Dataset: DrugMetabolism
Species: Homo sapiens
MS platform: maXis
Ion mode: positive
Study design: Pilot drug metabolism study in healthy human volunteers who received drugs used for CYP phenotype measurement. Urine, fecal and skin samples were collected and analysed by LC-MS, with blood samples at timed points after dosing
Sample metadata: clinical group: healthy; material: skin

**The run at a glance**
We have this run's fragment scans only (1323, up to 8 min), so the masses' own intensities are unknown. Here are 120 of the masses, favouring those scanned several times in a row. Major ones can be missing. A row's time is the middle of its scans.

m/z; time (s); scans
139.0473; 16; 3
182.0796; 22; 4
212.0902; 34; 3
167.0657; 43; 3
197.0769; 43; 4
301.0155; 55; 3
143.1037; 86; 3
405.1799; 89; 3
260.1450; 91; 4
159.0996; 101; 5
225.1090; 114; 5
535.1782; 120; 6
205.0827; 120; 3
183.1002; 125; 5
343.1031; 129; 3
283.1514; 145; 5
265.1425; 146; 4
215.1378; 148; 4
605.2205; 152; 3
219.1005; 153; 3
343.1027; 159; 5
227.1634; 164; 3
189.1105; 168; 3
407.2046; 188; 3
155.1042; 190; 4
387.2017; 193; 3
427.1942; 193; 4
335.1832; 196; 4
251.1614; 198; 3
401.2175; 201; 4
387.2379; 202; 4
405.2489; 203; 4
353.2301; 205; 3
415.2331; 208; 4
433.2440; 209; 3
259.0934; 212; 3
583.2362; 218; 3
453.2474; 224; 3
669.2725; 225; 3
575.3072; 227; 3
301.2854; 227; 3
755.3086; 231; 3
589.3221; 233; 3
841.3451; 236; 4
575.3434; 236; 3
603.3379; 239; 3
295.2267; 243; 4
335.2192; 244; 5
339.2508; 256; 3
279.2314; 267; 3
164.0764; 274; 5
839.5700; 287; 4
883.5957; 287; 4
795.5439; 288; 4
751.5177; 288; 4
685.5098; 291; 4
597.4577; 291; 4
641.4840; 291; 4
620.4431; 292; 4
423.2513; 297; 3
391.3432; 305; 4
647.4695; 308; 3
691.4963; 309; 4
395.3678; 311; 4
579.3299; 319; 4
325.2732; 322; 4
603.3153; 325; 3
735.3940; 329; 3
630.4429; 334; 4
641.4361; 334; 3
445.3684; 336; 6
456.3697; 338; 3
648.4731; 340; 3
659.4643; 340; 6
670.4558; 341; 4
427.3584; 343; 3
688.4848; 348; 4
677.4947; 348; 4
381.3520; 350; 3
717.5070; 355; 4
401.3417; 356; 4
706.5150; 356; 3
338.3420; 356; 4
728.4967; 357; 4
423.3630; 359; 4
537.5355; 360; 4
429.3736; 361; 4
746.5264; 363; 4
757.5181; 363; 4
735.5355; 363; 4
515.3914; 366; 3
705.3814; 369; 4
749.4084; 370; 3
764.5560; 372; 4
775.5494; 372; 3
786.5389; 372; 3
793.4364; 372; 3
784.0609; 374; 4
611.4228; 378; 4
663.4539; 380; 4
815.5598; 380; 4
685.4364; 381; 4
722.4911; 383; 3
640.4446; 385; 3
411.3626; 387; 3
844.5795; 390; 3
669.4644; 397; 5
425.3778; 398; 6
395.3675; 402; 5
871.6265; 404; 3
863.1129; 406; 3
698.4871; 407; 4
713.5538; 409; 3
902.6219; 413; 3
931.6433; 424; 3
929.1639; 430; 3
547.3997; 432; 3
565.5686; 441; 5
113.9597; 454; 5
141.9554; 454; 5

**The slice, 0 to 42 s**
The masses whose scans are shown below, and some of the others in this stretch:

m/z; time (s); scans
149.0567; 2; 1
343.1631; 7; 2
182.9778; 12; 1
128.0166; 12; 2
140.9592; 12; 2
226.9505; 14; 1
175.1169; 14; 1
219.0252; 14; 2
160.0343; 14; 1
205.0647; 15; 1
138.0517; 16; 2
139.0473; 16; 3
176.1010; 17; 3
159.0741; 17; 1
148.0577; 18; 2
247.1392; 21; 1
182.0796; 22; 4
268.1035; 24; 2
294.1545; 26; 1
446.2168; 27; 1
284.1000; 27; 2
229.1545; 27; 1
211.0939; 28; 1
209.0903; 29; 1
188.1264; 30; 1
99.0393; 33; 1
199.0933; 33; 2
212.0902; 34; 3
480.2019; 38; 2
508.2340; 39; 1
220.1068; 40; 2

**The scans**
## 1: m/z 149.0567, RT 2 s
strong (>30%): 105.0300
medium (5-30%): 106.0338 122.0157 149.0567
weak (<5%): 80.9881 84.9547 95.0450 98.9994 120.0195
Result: C7H10NaO2+; most likely C7H10O2 as [M+Na]+. No structure assigned. A better scan would help confirm this. Confidence 0.73.
Peak assignments: m/z 149.0567 precursor; m/z 105.0300 C5H6NaO+ loss of C2H4O; m/z 95.0450 C4H8NaO+ loss of C3H2O

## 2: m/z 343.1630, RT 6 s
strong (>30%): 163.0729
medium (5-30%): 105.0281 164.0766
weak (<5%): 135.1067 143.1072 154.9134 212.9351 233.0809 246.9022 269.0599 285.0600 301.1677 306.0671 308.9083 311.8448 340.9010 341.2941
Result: Ranked ion formulas (unconfirmed): C19H23N2O4+, score 0.13.

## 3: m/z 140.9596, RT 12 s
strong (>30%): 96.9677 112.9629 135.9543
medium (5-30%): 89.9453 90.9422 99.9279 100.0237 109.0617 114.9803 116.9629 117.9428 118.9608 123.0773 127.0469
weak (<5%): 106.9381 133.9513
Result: Likely inorganic or metal-containing ion. Confidence 0.80.

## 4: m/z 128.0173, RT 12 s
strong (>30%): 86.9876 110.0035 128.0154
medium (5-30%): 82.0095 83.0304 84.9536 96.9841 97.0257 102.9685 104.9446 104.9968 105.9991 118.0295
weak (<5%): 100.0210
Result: Composition C5H6NOS+; not identified further. A better scan would help confirm this.

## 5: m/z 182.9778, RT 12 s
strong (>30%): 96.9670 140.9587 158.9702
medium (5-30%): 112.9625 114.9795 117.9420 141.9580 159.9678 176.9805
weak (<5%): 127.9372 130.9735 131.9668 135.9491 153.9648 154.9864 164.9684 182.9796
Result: Likely inorganic or metal-containing ion. Confidence 0.80.

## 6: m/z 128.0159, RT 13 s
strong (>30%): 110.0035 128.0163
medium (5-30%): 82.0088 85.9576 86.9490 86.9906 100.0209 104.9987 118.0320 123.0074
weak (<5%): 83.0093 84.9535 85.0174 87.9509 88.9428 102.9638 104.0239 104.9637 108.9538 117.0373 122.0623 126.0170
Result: Composition C5H6NOS+; not identified further. A better scan would help confirm this.

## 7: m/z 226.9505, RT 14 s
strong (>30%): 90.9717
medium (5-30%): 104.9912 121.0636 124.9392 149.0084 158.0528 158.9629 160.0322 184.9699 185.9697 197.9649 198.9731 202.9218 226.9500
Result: Likely salt cluster ion. Confidence 0.97.

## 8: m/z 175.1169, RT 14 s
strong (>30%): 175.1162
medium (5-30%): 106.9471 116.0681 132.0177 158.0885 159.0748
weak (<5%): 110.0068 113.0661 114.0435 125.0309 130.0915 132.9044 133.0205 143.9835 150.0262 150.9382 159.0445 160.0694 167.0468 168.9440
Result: Composition C6H15N4O2+; not identified further. A better scan would help confirm this.

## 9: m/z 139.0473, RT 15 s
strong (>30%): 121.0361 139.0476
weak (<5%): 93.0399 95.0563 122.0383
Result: Tentative composition C4H8N2NaO2+. Confidence 0.60.
Peak assignments: m/z 139.0476 precursor; m/z 121.0361 C4H6N2NaO+ loss of H2O

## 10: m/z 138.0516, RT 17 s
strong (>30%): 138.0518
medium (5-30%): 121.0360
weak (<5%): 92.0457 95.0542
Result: Tentative composition C5H9NNaO2+. Possibly formed in the source.

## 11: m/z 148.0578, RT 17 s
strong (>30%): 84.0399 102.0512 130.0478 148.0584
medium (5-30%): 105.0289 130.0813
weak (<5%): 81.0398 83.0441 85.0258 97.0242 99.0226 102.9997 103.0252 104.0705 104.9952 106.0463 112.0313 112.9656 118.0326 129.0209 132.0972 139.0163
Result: Tentative composition C3H11NNaO4+. This ion alone may not settle the call. Confidence 0.90.
Peak assignments: m/z 148.0584 precursor; m/z 130.0478 C3H9NNaO3+ loss of H2O; m/z 84.0399 C2H7NNaO+ loss of CH2O2 + H2O

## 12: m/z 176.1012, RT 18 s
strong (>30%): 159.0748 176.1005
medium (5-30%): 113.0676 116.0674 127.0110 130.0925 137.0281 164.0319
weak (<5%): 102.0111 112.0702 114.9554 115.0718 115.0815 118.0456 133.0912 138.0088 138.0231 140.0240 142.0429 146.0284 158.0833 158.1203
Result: C6H14N3O3+; most likely C6H13N3O3 as [M+H]+. No structure assigned. A better scan would help confirm this. Confidence 0.85.
Ranked candidates for C6H13N3O3 [M+H]+: Citrulline, NC(=O)NCCCC(N)C(=O)O: 0.29; ethyl 4,4,4-triamino-3-oxobutanoate, CCOC(=O)CC(=O)C(N)(N)N: 0.04; other: 0.67
Peak assignments: m/z 176.1005 precursor; m/z 159.0748 C6H11N2O3+ loss of NH3

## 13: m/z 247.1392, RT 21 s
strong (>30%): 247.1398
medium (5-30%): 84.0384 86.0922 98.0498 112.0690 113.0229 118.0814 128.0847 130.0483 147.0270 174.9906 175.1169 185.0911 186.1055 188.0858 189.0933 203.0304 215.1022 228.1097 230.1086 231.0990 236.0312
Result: Composition C9H19N4O4+; not identified further. A better scan would help confirm this.

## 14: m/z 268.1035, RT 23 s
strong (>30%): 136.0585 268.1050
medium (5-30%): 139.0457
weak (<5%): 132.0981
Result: [M+H]+ of C10H13N5O4, probably Adenosine, Nc1ncnc2c1ncn2C1OC(CO)C(O)C1O. Confidence 0.75.
Ranked candidates for C10H13N5O4 [M+H]+: Adenosine, Nc1ncnc2c1ncn2C1OC(CO)C(O)C1O: 0.75; other: 0.25

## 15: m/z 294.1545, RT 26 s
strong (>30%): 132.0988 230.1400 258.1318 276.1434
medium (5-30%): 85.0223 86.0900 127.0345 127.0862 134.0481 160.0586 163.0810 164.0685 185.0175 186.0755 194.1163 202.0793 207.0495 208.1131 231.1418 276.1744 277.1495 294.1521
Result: Tentative composition C12H24NO7+. Confidence 0.61.
Peak assignments: m/z 294.1521 precursor; m/z 276.1434 C12H22NO6+ loss of H2O; m/z 258.1318 C12H20NO5+ loss of 2 H2O; m/z 230.1400 C11H20NO4+ loss of CH2O2 + H2O; m/z 207.0495 C7H11O7+ loss of C5H13N; m/z 194.1163 C11H16NO2+; m/z 164.0685 C9H10NO2+; m/z 160.0586 C6H10NO4+

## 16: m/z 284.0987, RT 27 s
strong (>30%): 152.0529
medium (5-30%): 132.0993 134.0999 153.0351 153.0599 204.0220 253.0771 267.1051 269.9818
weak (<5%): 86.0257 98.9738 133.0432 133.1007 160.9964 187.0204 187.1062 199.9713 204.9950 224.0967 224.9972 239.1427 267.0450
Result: Tentative composition C10H14N5O5+. Confidence 0.68.
Ranked candidates for C10H13N5O5 [M+H]+: Guanosine, Nc1nc2c(ncn2C2OC(CO)C(O)C2O)c(=O)[nH]1: 0.10; other: 0.90

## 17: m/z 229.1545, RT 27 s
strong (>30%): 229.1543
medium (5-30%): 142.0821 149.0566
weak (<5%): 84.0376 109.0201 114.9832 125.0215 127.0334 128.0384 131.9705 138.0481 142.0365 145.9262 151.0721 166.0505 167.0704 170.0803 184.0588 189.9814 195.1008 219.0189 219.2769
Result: Tentative composition C11H21N2O3+. The call may need more than this one scan.

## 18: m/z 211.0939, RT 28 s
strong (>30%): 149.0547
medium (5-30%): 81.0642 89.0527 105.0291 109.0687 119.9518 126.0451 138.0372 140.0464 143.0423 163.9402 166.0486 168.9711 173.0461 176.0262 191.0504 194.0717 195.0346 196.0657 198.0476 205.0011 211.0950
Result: Composition C11H15O4+; not identified further. A better scan would help confirm this. Much of the strong signal is not assigned to this ion.

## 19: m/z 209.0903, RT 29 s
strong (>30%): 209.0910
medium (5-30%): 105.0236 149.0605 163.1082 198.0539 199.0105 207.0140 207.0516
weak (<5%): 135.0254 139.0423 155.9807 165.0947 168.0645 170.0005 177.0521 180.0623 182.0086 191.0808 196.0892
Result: Tentative composition C10H13N2O3+. A better scan would help confirm this.

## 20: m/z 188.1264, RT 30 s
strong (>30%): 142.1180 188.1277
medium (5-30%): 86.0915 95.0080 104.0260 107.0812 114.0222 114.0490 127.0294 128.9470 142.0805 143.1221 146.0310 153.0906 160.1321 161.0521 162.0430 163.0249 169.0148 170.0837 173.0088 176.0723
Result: Tentative composition C9H18NO3+. A better scan would help confirm this.

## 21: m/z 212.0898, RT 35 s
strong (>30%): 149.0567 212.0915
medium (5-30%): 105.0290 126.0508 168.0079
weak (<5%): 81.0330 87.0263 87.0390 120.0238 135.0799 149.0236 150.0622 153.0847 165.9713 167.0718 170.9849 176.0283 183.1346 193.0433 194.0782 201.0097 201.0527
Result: Tentative composition C10H14NO4+. A better scan would help confirm this.

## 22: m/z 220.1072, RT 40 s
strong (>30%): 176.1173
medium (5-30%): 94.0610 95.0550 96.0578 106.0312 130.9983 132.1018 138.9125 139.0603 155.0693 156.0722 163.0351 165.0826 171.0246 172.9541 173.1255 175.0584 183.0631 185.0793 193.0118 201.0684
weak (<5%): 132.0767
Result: Mass differences fit CO2 to 176.1173. Ranked ion formulas (unconfirmed): C11H14N3O2+, score 0.14.

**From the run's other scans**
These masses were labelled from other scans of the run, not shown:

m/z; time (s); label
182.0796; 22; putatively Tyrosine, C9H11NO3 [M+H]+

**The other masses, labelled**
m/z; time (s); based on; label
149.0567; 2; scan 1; probably C7H10O2 [M+Na]+
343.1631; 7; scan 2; unassigned
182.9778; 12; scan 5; probably an inorganic or metal-containing ion
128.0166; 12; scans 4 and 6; probably C5H6NOS+
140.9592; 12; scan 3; probably an inorganic or metal-containing ion
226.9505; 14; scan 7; probably a salt cluster ion
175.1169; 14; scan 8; probably C6H15N4O2+
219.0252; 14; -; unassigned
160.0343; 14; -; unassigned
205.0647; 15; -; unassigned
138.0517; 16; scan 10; tentatively C5H9NNaO2+
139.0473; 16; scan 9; tentatively C4H8N2NaO2+
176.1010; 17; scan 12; probably C6H13N3O3 [M+H]+
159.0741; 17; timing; probably [M+H-NH3]+ of the molecule that gives 176.1010 (C6H13N3O3)
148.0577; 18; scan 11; tentatively C3H11NNaO4+
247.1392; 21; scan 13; probably C9H19N4O4+
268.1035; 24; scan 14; likely Adenosine, C10H13N5O4 [M+H]+
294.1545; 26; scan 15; tentatively C12H24NO7+
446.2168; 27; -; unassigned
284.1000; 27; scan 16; tentatively C10H14N5O5+
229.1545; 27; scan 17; tentatively C11H21N2O3+
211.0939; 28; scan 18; probably C11H15O4+ (the spectrum may be mixed)
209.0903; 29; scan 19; tentatively C10H13N2O3+
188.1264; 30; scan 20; tentatively C9H18NO3+
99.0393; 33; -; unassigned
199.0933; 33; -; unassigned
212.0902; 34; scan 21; tentatively C10H14NO4+
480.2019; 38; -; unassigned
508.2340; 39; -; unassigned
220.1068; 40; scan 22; unassigned

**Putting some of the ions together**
- At 17 s, 2 masses probably come from one molecule, C6H13N3O3: 176.1010 [M+H]+ and 159.0741 [M+H-NH3]+.